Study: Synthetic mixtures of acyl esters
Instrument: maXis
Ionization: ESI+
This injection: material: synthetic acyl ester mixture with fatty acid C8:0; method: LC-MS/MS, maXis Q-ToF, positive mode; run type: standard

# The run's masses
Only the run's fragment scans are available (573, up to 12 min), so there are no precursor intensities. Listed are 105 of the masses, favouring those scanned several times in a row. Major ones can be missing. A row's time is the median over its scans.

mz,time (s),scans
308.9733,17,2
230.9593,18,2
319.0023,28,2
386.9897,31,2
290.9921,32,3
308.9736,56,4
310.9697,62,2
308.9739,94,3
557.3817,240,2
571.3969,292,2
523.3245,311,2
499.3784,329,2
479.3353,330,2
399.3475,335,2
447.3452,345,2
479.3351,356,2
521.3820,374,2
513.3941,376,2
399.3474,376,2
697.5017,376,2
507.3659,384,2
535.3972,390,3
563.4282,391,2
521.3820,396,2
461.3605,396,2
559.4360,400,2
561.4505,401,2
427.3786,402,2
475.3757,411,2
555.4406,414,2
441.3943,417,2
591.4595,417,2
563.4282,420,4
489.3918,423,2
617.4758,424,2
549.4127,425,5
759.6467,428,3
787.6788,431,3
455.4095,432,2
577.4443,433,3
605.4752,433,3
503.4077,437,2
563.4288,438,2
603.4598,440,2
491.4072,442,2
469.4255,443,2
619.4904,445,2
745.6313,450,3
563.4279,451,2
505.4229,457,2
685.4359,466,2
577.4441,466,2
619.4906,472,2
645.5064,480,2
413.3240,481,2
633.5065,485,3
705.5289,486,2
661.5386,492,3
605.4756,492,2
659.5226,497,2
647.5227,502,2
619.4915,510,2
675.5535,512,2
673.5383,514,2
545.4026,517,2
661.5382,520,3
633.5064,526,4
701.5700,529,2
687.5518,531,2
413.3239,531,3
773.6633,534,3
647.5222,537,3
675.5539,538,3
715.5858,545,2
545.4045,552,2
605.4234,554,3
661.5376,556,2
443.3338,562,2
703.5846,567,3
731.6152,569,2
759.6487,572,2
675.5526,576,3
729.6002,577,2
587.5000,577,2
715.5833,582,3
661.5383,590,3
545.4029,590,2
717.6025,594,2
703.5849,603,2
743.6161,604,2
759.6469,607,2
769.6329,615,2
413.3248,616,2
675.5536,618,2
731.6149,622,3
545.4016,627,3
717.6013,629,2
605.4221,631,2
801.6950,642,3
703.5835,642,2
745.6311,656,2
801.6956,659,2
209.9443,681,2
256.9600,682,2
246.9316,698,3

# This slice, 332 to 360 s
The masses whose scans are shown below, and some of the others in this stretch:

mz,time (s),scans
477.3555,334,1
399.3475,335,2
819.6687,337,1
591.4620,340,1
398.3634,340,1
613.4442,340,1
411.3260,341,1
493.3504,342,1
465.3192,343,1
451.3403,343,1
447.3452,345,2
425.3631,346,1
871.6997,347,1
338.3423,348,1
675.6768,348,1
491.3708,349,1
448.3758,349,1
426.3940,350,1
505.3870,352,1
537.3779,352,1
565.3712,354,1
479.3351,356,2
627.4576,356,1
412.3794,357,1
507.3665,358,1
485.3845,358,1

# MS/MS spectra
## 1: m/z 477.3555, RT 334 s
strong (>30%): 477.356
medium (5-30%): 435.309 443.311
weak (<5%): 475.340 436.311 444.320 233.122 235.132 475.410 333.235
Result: Ion C27H50NaO5+, likely [M+Na]+ of C27H50O5; structure open. This ion alone may not settle the call.
Peak formulas, by exact mass:
- 235.132 C14H19O3+
- 435.309 C24H44NaO5+ loss of C3H6
- 477.356 C27H50NaO5+ (precursor)

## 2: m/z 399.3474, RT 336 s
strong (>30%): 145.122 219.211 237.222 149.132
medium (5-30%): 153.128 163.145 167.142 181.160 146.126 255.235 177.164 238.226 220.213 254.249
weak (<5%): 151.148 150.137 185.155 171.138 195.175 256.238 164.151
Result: Ion C24H47O4+, likely [M+H]+ of C24H46O4; structure open. Class: Fatty Acyls.
Peak formulas, by exact mass:
- 145.122 C8H17O2+
- 149.132 C11H17+
- 151.148 C11H19+
- 153.128 C10H17O+
- 167.142 C11H19O+
- 177.164 C13H21+
- 219.211 C16H27+
- 237.222 C16H29O+
Possible structures for C24H46O4 [M+H]+ (probability):
- 3-hydroxy palmitic acid-C8:0, CCCCCCCCCCCCCC(CC(=O)O)OC(=O)CCCCCCC: 11%
- 16-octanoyloxyhexadecanoic acid, CCCCCCCC(=O)OCCCCCCCCCCCCCCCC(=O)O: 8%
- other: 81%

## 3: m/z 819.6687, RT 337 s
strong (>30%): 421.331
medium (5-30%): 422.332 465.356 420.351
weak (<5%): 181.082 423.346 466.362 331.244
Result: Appears at about the same time as scan 2, and the two masses fit one molecule, C24H46O4, as [M+H]+ there and [2M+Na]+ here. [2M+Na]+ of C24H46O4; probably 3-dodecanoyloxydodecanoic acid, CCCCCCCCCCCC(=O)OC(CCCCCCCCC)CC(=O)O or a near isomer. This ion alone may not settle the call.
Peak formulas, by exact mass:
- 421.331 C26H45O4+

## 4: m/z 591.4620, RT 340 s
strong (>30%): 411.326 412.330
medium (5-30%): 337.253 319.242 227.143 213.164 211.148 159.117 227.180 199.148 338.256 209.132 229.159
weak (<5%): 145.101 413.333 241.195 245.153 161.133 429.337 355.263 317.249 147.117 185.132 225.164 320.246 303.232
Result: Tentative composition C36H63O6+. Some main peaks are unassigned, so the spectrum may be mixed.

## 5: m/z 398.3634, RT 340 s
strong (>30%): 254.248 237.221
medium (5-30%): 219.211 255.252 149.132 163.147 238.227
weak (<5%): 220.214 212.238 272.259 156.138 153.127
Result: Tentatively [(3R)-1-amino-1-oxotetradecan-3-yl] decanoate, CCCCCCCCCCCC(CC(N)=O)OC(=O)CCCCCCCCC or a related isomer (C24H47NO3, [M+H]+). Class: Fatty Acyls.
Peak formulas, by exact mass:
- 149.132 C11H17+
- 153.127 C10H17O+
- 156.138 C9H18NO+
- 163.147 C12H19+
- 212.238 C14H30N+
- 237.221 C16H29O+
- 254.248 C16H32NO+
- 272.259 C16H34NO2+

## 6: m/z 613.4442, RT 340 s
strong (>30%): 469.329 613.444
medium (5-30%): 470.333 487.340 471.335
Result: Tentative composition C36H62NaO6+.
Peak formulas, by exact mass:
- 469.329 C28H46NaO4+
- 487.340 C28H48NaO5+
- 613.444 C36H62NaO6+ (precursor)

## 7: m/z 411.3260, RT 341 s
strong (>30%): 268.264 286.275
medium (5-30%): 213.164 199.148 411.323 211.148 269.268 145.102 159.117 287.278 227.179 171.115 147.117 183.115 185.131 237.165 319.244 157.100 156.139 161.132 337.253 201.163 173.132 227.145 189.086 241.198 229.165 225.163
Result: Tentative composition C28H43O2+. Some main peaks are unassigned, so the spectrum may be mixed.

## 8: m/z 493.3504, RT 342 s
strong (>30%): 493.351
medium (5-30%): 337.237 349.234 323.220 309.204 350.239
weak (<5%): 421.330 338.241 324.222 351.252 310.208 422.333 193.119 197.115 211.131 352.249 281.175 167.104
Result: Tentative composition C27H50NaO6+.
Peak formulas, by exact mass:
- 193.119 C10H18NaO2+
- 197.115 C9H18NaO3+
- 211.131 C10H20NaO3+
- 309.204 C16H30NaO4+
- 323.220 C17H32NaO4+
- 337.237 C20H33O4+
- 349.234 C19H34NaO4+
- 421.330 C26H45O4+
- 493.351 C27H50NaO6+ (precursor)

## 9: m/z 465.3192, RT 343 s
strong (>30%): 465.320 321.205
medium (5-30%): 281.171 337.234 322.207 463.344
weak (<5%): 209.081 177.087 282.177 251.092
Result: Tentative composition C25H46NaO6+.

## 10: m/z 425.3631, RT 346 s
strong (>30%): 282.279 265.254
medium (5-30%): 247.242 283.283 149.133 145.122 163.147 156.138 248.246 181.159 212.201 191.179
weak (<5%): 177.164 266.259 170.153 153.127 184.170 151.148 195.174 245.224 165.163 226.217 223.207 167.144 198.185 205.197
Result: Ion C26H49O4+, likely [M+H]+ of C26H48O4; structure open.

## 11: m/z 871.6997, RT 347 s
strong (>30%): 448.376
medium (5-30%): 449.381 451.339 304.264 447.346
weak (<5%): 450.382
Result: Ion C52H96NaO8+, likely [2M+Na]+ of C26H48O4; structure open. This ion alone may not settle the call.
Peak formulas, by exact mass:
- 451.339 C25H48NaO5+

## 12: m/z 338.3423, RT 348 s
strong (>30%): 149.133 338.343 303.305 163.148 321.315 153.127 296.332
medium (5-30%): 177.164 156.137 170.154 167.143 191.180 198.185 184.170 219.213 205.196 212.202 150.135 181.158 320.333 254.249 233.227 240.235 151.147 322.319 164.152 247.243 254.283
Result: Ion C22H44NO+, likely [M+H]+ of C22H43NO; structure open.
Peak formulas, by exact mass:
- 149.133 C11H17+
- 151.147 C11H19+
- 153.127 C10H17O+
- 156.137 C9H18NO+
- 163.148 C12H19+
- 167.143 C11H19O+
- 170.154 C10H20NO+
- 177.164 C13H21+
- 181.158 C12H21O+
- 184.170 C11H22NO+
- 198.185 C12H24NO+
- 254.283 C17H36N+ loss of C5H8O
- 296.332 C20H42N+ loss of C2H2O
- 303.305 C22H39+ loss of H2O + NH3
- 321.315 C22H41O+ loss of NH3
- 338.343 C22H44NO+ (precursor)

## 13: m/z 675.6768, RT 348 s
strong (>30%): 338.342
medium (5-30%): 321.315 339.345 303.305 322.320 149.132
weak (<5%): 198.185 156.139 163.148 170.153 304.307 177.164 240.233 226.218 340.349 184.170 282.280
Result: Appears at about the same time as scan 12, and the two masses fit one molecule, C22H43NO, as [M+H]+ there and [2M+H]+ here. The ion is then C44H87N2O2+.
Peak formulas, by exact mass:
- 149.132 C11H17+
- 156.139 C9H18NO+
- 163.148 C12H19+
- 198.185 C12H24NO+
- 303.305 C22H39+
- 321.315 C22H41O+
- 338.342 C22H44NO+

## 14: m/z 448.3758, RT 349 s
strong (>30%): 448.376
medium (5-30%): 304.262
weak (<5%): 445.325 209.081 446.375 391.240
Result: Ion formula C26H51NNaO3+; adduct and structure open. This ion alone may not settle the call.

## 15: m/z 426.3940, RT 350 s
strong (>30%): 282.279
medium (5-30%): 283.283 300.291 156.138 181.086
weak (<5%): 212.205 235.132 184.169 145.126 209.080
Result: Ion C26H52NO3+, likely [M+H]+ of C26H51NO3; structure open.
Peak formulas, by exact mass:
- 156.138 C9H18NO+
- 282.279 C18H36NO+
Possible structures for C26H51NO3 [M+H]+ (probability):
- N-octanoyl-3-ketodihydrosphingosine, CCCCCCCCCCCCCCCC(=O)C(CO)NC(=O)CCCCCCC: 13%
- other: 87%

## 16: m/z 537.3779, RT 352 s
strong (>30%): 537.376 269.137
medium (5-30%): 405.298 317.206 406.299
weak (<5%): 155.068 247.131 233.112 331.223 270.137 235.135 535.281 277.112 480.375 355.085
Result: Ion C29H54NaO7+, likely [M+Na]+ of C29H54O7; structure open.
Peak formulas, by exact mass:
- 155.068 C6H12NaO3+
- 247.131 C13H20NaO3+
- 269.137 C12H22NaO5+
- 405.298 C23H42NaO4+
- 537.376 C29H54NaO7+ (precursor)

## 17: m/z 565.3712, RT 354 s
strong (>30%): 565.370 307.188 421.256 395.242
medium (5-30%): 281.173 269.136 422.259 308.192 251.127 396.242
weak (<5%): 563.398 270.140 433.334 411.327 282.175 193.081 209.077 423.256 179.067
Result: Tentative composition C30H54NaO8+.
Peak formulas, by exact mass:
- 269.136 C12H22NaO5+
- 281.173 C14H26NaO4+
- 307.188 C16H28NaO4+
- 395.242 C22H35O6+
- 411.327 C28H43O2+
- 421.256 C22H38NaO6+
- 565.370 C30H54NaO8+ (precursor)

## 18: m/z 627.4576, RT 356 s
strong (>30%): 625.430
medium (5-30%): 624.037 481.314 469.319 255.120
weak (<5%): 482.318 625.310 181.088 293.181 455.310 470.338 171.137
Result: Tentative composition C37H64NaO6+. This ion alone may not settle the call. Some main peaks are unassigned, so the spectrum may be mixed.

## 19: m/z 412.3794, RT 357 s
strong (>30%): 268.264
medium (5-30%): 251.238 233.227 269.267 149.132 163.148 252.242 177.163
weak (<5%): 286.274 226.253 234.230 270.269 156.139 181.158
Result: Ion C25H50NO3+, likely [M+H]+ of C25H49NO3; structure open.
Peak formulas, by exact mass:
- 149.132 C11H17+
- 163.148 C12H19+
- 177.163 C13H21+
- 226.253 C15H32N+
- 251.238 C17H31O+
- 268.264 C17H34NO+
- 286.274 C17H36NO2+

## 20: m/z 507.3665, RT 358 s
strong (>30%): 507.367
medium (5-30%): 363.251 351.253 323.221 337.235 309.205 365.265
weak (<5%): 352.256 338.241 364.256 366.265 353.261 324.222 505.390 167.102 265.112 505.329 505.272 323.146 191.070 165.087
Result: Tentative composition C28H52NaO6+.
Peak formulas, by exact mass:
- 191.070 C11H11O3+
- 309.205 C18H29O4+
- 323.146 C15H24NaO6+
- 323.221 C19H31O4+
- 337.235 C18H34NaO4+
- 351.253 C21H35O4+
- 363.251 C20H36NaO4+
- 365.265 C20H38NaO4+
- 507.367 C28H52NaO6+ (precursor)

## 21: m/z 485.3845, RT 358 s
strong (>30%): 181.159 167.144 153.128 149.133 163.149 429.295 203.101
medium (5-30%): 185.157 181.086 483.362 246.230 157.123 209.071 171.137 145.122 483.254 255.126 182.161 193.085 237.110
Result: Tentative composition C28H53O6+.
Peak formulas, by exact mass:
- 145.122 C8H17O2+
- 149.133 C11H17+
- 153.128 C10H17O+
- 163.149 C12H19+
- 167.144 C11H19O+
- 181.086 C10H13O3+
- 181.159 C12H21O+
- 193.085 C11H13O3+

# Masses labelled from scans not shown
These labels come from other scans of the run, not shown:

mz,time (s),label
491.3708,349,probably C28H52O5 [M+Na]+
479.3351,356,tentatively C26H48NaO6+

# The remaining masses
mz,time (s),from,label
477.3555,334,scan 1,probably C27H50O5 [M+Na]+
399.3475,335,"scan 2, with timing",probably [M+H]+ of the molecule that gives 819.6687 (likely 3-dodecanoyloxydodecanoic acid or an isomer)
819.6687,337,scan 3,"likely 3-dodecanoyloxydodecanoic acid or an isomer, C24H46O4 [2M+Na]+"
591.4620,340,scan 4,tentatively C36H63O6+ (the spectrum may be mixed)
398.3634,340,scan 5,"tentatively [(3R)-1-amino-1-oxotetradecan-3-yl] decanoate or an isomer, C24H47NO3 [M+H]+"
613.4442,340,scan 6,tentatively C36H62NaO6+
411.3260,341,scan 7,tentatively C28H43O2+ (the spectrum may be mixed)
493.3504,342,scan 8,tentatively C27H50NaO6+
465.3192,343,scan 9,tentatively C25H46NaO6+
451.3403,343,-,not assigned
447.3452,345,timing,probably [M+Na]+ of the molecule that gives 425.3631 (C26H48O4)
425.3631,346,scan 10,probably C26H48O4 [M+H]+
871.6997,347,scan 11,probably C26H48O4 [2M+Na]+
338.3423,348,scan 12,probably C22H43NO [M+H]+
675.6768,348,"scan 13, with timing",probably [2M+H]+ of the molecule that gives 338.3423 (C22H43NO)
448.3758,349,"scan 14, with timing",probably [M+Na]+ of the molecule that gives 426.3940 (C26H51NO3)
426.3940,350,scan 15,probably C26H51NO3 [M+H]+
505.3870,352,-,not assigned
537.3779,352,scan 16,probably C29H54O7 [M+Na]+
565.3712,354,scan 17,tentatively C30H54NaO8+
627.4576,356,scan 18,tentatively C37H64NaO6+ (the spectrum may be mixed)
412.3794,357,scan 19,probably C25H49NO3 [M+H]+
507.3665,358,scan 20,tentatively C28H52NaO6+
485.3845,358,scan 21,tentatively C28H53O6+

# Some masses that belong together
- At 337 s, 2 masses probably come from one molecule, likely 3-dodecanoyloxydodecanoic acid or an isomer (C24H46O4): 819.6687 [2M+Na]+ and 399.3475 [M+H]+.
- At 346 s, 2 masses probably come from one molecule, C26H48O4: 425.3631 [M+H]+ and 447.3452 [M+Na]+.
- At 348 s, 2 masses probably come from one molecule, C22H43NO: 338.3423 [M+H]+ and 675.6768 [2M+H]+.
- At 350 s, 2 masses probably come from one molecule, C26H51NO3: 426.3940 [M+H]+ and 448.3758 [M+Na]+.